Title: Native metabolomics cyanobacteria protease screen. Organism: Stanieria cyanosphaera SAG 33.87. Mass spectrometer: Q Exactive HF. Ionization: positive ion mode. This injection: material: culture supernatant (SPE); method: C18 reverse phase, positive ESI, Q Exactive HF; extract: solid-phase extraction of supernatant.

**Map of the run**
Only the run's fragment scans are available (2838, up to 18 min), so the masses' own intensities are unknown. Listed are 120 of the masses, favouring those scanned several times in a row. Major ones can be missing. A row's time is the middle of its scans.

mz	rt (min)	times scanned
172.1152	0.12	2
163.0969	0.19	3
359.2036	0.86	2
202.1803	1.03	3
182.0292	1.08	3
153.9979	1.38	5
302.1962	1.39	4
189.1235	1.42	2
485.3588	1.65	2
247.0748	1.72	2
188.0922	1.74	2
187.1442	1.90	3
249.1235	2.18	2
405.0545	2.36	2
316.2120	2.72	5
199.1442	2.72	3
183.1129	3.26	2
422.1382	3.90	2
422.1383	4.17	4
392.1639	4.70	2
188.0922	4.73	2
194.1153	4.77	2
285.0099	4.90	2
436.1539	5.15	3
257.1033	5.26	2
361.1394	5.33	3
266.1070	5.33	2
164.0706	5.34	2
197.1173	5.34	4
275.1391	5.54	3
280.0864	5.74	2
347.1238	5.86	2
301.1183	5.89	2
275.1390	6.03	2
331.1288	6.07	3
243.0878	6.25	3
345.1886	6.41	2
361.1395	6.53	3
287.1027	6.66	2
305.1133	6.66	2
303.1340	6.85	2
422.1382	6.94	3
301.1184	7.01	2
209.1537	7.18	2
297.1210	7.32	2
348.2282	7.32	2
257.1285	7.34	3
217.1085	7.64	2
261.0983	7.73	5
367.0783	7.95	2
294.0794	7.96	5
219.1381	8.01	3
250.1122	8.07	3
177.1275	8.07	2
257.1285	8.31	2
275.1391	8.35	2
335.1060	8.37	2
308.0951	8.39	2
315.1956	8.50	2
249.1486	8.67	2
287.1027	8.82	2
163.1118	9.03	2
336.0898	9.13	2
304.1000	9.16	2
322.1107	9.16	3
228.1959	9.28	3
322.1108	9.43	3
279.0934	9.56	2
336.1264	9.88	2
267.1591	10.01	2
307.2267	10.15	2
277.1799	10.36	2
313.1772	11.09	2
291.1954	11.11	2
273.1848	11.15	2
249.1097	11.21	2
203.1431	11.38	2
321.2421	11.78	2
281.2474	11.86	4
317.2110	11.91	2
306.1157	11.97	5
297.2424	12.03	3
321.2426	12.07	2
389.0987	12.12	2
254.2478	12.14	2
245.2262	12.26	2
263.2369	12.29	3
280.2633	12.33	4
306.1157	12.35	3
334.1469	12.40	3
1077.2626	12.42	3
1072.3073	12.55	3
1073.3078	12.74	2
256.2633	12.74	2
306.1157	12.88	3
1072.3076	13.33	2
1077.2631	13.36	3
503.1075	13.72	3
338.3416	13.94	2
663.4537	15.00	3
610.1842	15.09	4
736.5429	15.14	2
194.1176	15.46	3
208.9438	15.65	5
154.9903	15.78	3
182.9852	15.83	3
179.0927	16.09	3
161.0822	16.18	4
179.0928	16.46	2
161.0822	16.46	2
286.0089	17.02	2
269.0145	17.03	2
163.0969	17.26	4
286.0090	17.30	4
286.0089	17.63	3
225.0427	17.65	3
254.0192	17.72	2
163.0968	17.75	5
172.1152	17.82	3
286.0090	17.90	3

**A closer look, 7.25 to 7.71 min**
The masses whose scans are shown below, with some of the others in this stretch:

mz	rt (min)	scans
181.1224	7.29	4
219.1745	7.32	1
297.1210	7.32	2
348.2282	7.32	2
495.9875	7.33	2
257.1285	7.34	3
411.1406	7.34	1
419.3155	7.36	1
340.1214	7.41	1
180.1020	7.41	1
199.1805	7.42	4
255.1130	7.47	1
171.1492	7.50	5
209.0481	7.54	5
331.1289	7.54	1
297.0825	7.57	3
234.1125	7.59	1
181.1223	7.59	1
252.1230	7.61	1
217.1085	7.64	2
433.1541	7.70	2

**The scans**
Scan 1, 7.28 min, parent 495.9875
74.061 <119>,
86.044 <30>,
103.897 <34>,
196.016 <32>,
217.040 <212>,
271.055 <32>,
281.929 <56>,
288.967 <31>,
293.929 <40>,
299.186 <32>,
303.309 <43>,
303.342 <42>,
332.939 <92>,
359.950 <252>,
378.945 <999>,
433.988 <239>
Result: Reads as inorganic or metal-containing ion.

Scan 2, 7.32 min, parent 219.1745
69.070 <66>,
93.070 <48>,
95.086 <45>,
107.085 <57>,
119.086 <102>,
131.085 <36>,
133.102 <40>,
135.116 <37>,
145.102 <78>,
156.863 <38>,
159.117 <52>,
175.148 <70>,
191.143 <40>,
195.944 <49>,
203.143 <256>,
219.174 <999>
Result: The ion is C15H23O+.
Fragment ions: 69.070 C5H9+; 93.070 C7H9+; 95.086 C7H11+; 107.085 C8H11+; 119.086 C9H11+; 131.085 C10H11+ (loss of C5H12O); 133.102 C10H13+ (loss of C5H10O); 145.102 C11H13+ (loss of C4H10O); 159.117 C12H15+ (loss of C3H8O); 175.148 C13H19+ (loss of C2H4O); 191.143 C13H19O+ (loss of C2H4); 203.143 C14H19O+ (loss of CH4); 219.174 precursor
Possible structures for C15H24O2 [M+H-H2O]+ (probability): 20% Geranyl tiglate, CC=C(C)C(=O)OCC=C(C)CCC=C(C)C; 3% 3,5-Di-tert-butyl-4-hydroxybenzyl alcohol, CC(C)(C)c1cc(CO)cc(C(C)(C)C)c1O; 77% other

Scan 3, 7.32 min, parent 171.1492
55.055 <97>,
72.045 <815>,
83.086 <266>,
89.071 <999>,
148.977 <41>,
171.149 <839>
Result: C9H19N2O+; most likely C9H18N2O as [M+H]+. No structure assigned.
Fragment ions: 55.055 C4H7+; 72.045 C3H6NO+ (loss of C6H13N); 83.086 C6H11+ (loss of C3H8N2O); 89.071 C3H9N2O+ (loss of C6H10); 171.149 precursor
Possible structures for C9H18N2O [M+H]+ (probability): 28% 3-Cyclohexyl-1,1-dimethylurea, CN(C)C(=O)NC1CCCCC1; 72% other

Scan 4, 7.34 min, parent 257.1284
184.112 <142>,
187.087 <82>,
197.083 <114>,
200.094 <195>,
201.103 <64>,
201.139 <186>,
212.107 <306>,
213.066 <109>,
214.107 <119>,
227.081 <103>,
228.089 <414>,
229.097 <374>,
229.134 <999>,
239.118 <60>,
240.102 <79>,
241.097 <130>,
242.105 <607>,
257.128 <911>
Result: The ion is C15H17N2O2+.
Fragment ions: 184.112 C13H14N+ (loss of C2H3NO2); 187.087 C11H11N2O+ (loss of C4H6O); 197.083 C13H11NO+•; 201.103 C12H13N2O+ (loss of C3H4O); 201.139 C13H17N2+ (loss of C2O2); 212.107 C14H14NO+ (loss of CH3NO); 213.066 C12H9N2O2+ (loss of C3H8); 227.081 C13H11N2O2+ (loss of C2H6); 229.097 C13H13N2O2+ (loss of C2H4); 229.134 C14H17N2O+ (loss of CO); 239.118 C15H15N2O+ (loss of H2O); 240.102 C15H14NO2+ (loss of NH3); 241.097 C14H13N2O2+ (loss of CH4); 242.105 C14H14N2O2+•; 257.128 precursor

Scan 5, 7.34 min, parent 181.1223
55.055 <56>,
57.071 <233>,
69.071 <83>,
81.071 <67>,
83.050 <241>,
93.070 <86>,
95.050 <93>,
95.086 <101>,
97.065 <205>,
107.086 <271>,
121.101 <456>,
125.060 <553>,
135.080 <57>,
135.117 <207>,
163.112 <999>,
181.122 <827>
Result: C11H17O2+; most likely C11H16O2 as [M+H]+. No structure assigned.
Fragment ions: 55.055 C4H7+; 57.071 C4H9+; 69.071 C5H9+; 81.071 C6H9+; 83.050 C5H7O+ (loss of C6H10O); 93.070 C7H9+ (loss of C4H8O2); 95.050 C6H7O+ (loss of C5H10O); 95.086 C7H11+ (loss of C4H6O2); 97.065 C6H9O+ (loss of C5H8O); 107.086 C8H11+ (loss of C3H6O2); 121.101 C9H13+ (loss of C2H4O2); 125.060 C7H9O2+ (loss of C4H8); 135.117 C10H15+ (loss of CH2O2); 163.112 C11H15O+ (loss of H2O); 181.122 precursor
Possible structures for C11H16O2 [M+H]+ (probability): 5% 3-methyl-1-(7-oxabicyclo[2.2.1]heptan-2-yl)but-2-en-1-one, CC(C)=CC(=O)C1CC2CCC1O2; 5% 2,2-dimethyl-5,6,7,8-tetrahydro-3H-chromen-4-one, CC1(C)CC(=O)C2=C(CCCC2)O1; 3% CC(C)=CC(=O)CC1CCCC1=O (in silico); 87% other

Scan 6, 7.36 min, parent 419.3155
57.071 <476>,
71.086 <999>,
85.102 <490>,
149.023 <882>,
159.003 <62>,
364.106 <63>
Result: Ion C26H43O4+; neutral C26H42O4, RDBE 6; structure open.
Fragment ions: 57.071 C4H9+; 71.086 C5H11+; 85.102 C6H13+; 149.023 C8H5O3+

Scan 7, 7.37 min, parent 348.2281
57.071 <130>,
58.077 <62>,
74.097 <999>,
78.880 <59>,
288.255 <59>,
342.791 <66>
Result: Ion formula probably C19H30N3O3+.
Fragment ions: 57.071 C4H9+; 74.097 C4H12N+

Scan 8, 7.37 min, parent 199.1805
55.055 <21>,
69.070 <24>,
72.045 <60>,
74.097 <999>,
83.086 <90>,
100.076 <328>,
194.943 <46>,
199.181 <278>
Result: C11H23N2O+; most likely C11H22N2O as [M+H]+. No structure assigned. Class: Organic carbonic acids and derivatives.
Fragment ions: 72.045 C3H6NO+; 74.097 C4H12N+; 83.086 C6H11+; 100.076 C5H10NO+ (loss of C6H13N); 199.181 precursor
Possible structures for C11H22N2O [M+H]+ (probability): 20% 3-cyclohexyl-1,1-diethylurea, CCN(CC)C(=O)NC1CCCCC1; 80% other

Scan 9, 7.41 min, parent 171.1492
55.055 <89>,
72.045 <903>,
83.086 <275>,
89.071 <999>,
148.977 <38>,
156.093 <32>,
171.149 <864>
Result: C9H19N2O+; most likely C9H18N2O as [M+H]+. No structure assigned.
Fragment ions: 55.055 C4H7+; 72.045 C3H6NO+ (loss of C6H13N); 83.086 C6H11+ (loss of C3H8N2O); 89.071 C3H9N2O+ (loss of C6H10); 171.149 precursor
Possible structures for C9H18N2O [M+H]+ (probability): 28% 3-Cyclohexyl-1,1-dimethylurea, CN(C)C(=O)NC1CCCCC1; 72% other

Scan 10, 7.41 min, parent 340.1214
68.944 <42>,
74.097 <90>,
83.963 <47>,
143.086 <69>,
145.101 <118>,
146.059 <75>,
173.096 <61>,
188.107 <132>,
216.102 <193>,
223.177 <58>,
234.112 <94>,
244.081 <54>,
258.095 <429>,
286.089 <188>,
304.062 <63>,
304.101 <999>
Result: Ion formula probably C16H22NO5S+.
Fragment ions: 74.097 C4H12N+; 143.086 C11H11+; 145.101 C11H13+; 173.096 C12H13O+; 188.107 C12H14NO+; 216.102 C13H14NO2+; 258.095 C15H16NOS+; 286.089 C13H18O5S+•; 304.101 C16H18NO3S+ (loss of 2 H2O)

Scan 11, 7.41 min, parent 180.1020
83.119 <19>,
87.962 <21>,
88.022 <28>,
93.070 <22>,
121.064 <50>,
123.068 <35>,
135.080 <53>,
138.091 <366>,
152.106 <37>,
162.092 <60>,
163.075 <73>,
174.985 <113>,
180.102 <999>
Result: C10H14NO2+; most likely C10H13NO2 as [M+H]+. No structure assigned.
Fragment ions: 93.070 C7H9+ (loss of C3H5NO2); 121.064 C8H9O+ (loss of C2H5NO); 135.080 C9H11O+ (loss of CH3NO); 138.091 C8H12NO+ (loss of C2H2O); 152.106 C9H14NO+ (loss of CO); 162.092 C10H12NO+ (loss of H2O); 163.075 C10H11O2+ (loss of NH3); 180.102 precursor
Possible structures for C10H13NO2 [M+H]+ (probability): 25% phenacetin, CCOc1ccc(NC(C)=O)cc1; 10% N-(4-methoxy-2-methylphenyl)acetamide, COc1ccc(NC(C)=O)c(C)c1; 65% other

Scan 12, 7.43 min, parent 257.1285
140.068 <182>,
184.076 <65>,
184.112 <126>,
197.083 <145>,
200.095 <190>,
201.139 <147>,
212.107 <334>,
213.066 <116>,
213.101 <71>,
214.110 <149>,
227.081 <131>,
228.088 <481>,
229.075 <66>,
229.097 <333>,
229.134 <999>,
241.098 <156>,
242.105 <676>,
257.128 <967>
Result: The ion is C15H17N2O2+.
Fragment ions: 184.076 C12H10NO+ (loss of C3H7NO); 184.112 C13H14N+ (loss of C2H3NO2); 197.083 C13H11NO+•; 200.095 C12H12N2O+•; 201.139 C13H17N2+ (loss of C2O2); 212.107 C14H14NO+ (loss of CH3NO); 213.066 C12H9N2O2+ (loss of C3H8); 214.110 C13H14N2O+•; 227.081 C13H11N2O2+ (loss of C2H6); 229.134 C14H17N2O+ (loss of CO); 241.098 C14H13N2O2+ (loss of CH4); 242.105 C14H14N2O2+•; 257.128 precursor

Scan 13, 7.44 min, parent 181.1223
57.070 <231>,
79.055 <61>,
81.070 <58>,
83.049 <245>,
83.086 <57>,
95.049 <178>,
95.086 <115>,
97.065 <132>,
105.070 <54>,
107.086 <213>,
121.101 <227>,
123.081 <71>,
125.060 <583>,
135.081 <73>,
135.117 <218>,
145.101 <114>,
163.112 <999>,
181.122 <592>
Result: C11H17O2+; most likely C11H16O2 as [M+H]+. No structure assigned.
Fragment ions: 57.070 C4H9+; 79.055 C6H7+; 81.070 C6H9+; 83.049 C5H7O+ (loss of C6H10O); 83.086 C6H11+ (loss of C5H6O2); 95.049 C6H7O+ (loss of C5H10O); 95.086 C7H11+ (loss of C4H6O2); 97.065 C6H9O+ (loss of C5H8O); 105.070 C8H9+ (loss of C3H8O2); 107.086 C8H11+ (loss of C3H6O2); 121.101 C9H13+ (loss of C2H4O2); 123.081 C8H11O+ (loss of C3H6O); 125.060 C7H9O2+ (loss of C4H8); 135.081 C9H11O+ (loss of C2H6O); 135.117 C10H15+ (loss of CH2O2); 145.101 C11H13+ (loss of 2 H2O); 163.112 C11H15O+ (loss of H2O); 181.122 precursor
Possible structures for C11H16O2 [M+H]+ (probability): 5% 3-methyl-1-(7-oxabicyclo[2.2.1]heptan-2-yl)but-2-en-1-one, CC(C)=CC(=O)C1CC2CCC1O2; 5% 2,2-dimethyl-5,6,7,8-tetrahydro-3H-chromen-4-one, CC1(C)CC(=O)C2=C(CCCC2)O1; 3% CC(C)=CC(=O)CC1CCCC1=O (in silico); 87% other

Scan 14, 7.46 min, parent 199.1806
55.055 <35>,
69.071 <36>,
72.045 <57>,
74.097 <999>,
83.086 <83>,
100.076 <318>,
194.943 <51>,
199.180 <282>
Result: C11H23N2O+; most likely C11H22N2O as [M+H]+. No structure assigned. Class: Organic carbonic acids and derivatives.
Fragment ions: 72.045 C3H6NO+; 74.097 C4H12N+; 83.086 C6H11+; 100.076 C5H10NO+ (loss of C6H13N); 199.180 precursor
Possible structures for C11H22N2O [M+H]+ (probability): 20% 3-cyclohexyl-1,1-diethylurea, CCN(CC)C(=O)NC1CCCCC1; 80% other

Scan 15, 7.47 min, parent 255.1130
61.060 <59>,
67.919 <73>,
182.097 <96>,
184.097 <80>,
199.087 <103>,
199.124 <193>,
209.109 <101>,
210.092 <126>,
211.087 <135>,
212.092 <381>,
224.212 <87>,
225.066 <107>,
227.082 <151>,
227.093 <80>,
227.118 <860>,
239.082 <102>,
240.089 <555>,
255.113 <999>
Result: C15H15N2O2+; most likely C15H14N2O2 as [M+H]+. No structure assigned.
Fragment ions: 182.097 C13H12N+ (loss of C2H3NO2); 199.087 C12H11N2O+ (loss of C3H4O); 199.124 C13H15N2+ (loss of C2O2); 209.109 C14H13N2+ (loss of CH2O2); 210.092 C14H12NO+ (loss of CH3NO); 211.087 C13H11N2O+ (loss of C2H4O); 225.066 C13H9N2O2+ (loss of C2H6); 227.082 C13H11N2O2+ (loss of C2H4); 227.118 C14H15N2O+ (loss of CO); 239.082 C14H11N2O2+ (loss of CH4); 240.089 C14H12N2O2+•; 255.113 precursor

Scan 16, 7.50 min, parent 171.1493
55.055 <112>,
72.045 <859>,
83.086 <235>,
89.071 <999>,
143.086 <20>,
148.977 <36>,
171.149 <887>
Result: C9H19N2O+; most likely C9H18N2O as [M+H]+. No structure assigned.
Fragment ions: 55.055 C4H7+; 72.045 C3H6NO+ (loss of C6H13N); 83.086 C6H11+ (loss of C3H8N2O); 89.071 C3H9N2O+ (loss of C6H10); 171.149 precursor
Possible structures for C9H18N2O [M+H]+ (probability): 28% 3-Cyclohexyl-1,1-dimethylurea, CN(C)C(=O)NC1CCCCC1; 72% other

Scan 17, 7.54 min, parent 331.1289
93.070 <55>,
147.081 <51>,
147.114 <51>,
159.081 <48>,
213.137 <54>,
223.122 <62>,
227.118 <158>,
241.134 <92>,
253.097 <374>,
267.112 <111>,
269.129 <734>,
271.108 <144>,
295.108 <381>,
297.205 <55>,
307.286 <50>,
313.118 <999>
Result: C17H19N2O5+; most likely C17H18N2O5 as [M+H]+. No structure assigned.

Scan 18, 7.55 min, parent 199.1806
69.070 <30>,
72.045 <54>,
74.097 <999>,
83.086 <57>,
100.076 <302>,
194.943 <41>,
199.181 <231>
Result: C11H23N2O+; most likely C11H22N2O as [M+H]+. No structure assigned. Class: Organic carbonic acids and derivatives.
Fragment ions: 72.045 C3H6NO+; 74.097 C4H12N+; 83.086 C6H11+; 100.076 C5H10NO+ (loss of C6H13N); 199.181 precursor
Possible structures for C11H22N2O [M+H]+ (probability): 20% 3-cyclohexyl-1,1-diethylurea, CCN(CC)C(=O)NC1CCCCC1; 80% other

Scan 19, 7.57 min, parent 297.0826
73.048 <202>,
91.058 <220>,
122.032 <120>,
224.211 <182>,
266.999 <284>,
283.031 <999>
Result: Reads as iron adduct ion (FeC10H25O4S+).

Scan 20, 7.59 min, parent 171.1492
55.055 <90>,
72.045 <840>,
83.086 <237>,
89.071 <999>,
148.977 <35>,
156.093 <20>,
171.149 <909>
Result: C9H19N2O+; most likely C9H18N2O as [M+H]+. No structure assigned.
Fragment ions: 55.055 C4H7+; 72.045 C3H6NO+ (loss of C6H13N); 83.086 C6H11+ (loss of C3H8N2O); 89.071 C3H9N2O+ (loss of C6H10); 171.149 precursor
Possible structures for C9H18N2O [M+H]+ (probability): 28% 3-Cyclohexyl-1,1-dimethylurea, CN(C)C(=O)NC1CCCCC1; 72% other

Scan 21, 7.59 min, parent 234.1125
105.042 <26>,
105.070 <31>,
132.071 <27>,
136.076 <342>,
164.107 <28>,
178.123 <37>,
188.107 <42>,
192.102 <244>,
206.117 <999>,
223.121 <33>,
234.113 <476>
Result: The ion is C13H16NO3+.
Fragment ions: 136.076 C8H10NO+ (loss of C5H6O2); 188.107 C12H14NO+ (loss of CH2O2); 192.102 C11H14NO2+ (loss of C2H2O); 206.117 C12H16NO2+ (loss of CO); 234.113 precursor

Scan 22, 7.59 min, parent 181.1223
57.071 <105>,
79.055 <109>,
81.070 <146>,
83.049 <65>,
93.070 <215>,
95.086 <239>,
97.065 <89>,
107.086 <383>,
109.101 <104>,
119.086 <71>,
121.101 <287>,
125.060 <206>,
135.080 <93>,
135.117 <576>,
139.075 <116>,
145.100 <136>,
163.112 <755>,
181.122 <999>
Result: Neutral formula C11H16O2 ([M+H]+); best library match Dihydroactinidiolide, SMILES CC1(C)CCCC2(C)OC(=O)C=C12. (Organoheterocyclic compounds / Benzofurans).
Fragment ions: 57.071 C4H9+; 79.055 C6H7+; 81.070 C6H9+; 93.070 C7H9+ (loss of C4H8O2); 95.086 C7H11+ (loss of C4H6O2); 97.065 C6H9O+ (loss of C5H8O); 107.086 C8H11+ (loss of C3H6O2); 109.101 C8H13+ (loss of C3H4O2); 119.086 C9H11+ (loss of C2H6O2); 121.101 C9H13+ (loss of C2H4O2); 125.060 C7H9O2+ (loss of C4H8); 135.117 C10H15+ (loss of CH2O2); 139.075 C8H11O2+ (loss of C3H6); 163.112 C11H15O+ (loss of H2O); 181.122 precursor

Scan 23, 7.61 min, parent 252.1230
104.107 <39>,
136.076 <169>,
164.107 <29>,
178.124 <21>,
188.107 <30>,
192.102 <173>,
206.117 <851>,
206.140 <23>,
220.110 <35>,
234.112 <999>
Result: C13H18NO4+; most likely C13H17NO4 as [M+H]+. No structure assigned.
Fragment ions: 136.076 C8H10NO+; 192.102 C11H14NO2+ (loss of C2H4O2); 206.117 C12H16NO2+ (loss of CH2O2); 234.112 C13H16NO3+ (loss of H2O)

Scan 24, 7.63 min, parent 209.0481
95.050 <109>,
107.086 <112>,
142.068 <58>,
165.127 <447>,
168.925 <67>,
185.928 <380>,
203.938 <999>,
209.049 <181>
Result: Reads as inorganic or metal-containing ion.

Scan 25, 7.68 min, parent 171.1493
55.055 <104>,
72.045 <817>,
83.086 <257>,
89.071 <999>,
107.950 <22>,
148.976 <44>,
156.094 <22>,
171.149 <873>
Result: C9H19N2O+; most likely C9H18N2O as [M+H]+. No structure assigned.
Fragment ions: 55.055 C4H7+; 72.045 C3H6NO+ (loss of C6H13N); 83.086 C6H11+ (loss of C3H8N2O); 89.071 C3H9N2O+ (loss of C6H10); 171.149 precursor
Possible structures for C9H18N2O [M+H]+ (probability): 28% 3-Cyclohexyl-1,1-dimethylurea, CN(C)C(=O)NC1CCCCC1; 72% other

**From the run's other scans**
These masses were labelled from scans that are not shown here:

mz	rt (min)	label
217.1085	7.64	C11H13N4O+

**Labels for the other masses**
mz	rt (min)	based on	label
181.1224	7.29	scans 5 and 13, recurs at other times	probably C11H16O2 [M+H]+ (perhaps background, or a peak's tail)
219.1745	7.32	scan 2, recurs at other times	C15H23O+ (perhaps background, or a peak's tail)
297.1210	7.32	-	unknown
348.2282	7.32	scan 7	tentatively C19H30N3O3+
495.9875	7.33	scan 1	probably an inorganic or metal-containing ion
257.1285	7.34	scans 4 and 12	C15H17N2O2+
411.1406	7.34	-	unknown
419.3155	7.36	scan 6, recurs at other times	C26H43O4+ (perhaps background, or a peak's tail)
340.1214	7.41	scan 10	tentatively C16H22NO5S+
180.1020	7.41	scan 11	probably C10H13NO2 [M+H]+
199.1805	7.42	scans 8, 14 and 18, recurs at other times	probably C11H22N2O [M+H]+ (perhaps background, or a peak's tail)
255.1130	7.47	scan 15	probably C15H14N2O2 [M+H]+
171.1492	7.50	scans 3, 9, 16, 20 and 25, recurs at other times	probably C9H18N2O [M+H]+ (perhaps background, or a peak's tail)
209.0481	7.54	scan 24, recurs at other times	probably an inorganic or metal-containing ion (perhaps background, or a peak's tail)
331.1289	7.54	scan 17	probably C17H18N2O5 [M+H]+
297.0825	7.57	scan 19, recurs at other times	probably an iron adduct ion (perhaps background, or a peak's tail)
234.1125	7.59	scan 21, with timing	probably [M+H-H2O]+ of the molecule that gives 252.1230 (C13H17NO4)
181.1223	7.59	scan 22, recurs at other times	putatively Dihydroactinidiolide, C11H16O2 [M+H]+ (perhaps background, or a peak's tail)
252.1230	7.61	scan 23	probably C13H17NO4 [M+H]+
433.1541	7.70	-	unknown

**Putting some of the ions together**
- At 7.61 min, 2 masses probably come from one molecule, C13H17NO4: 252.1230 [M+H]+ and 234.1125 [M+H-H2O]+.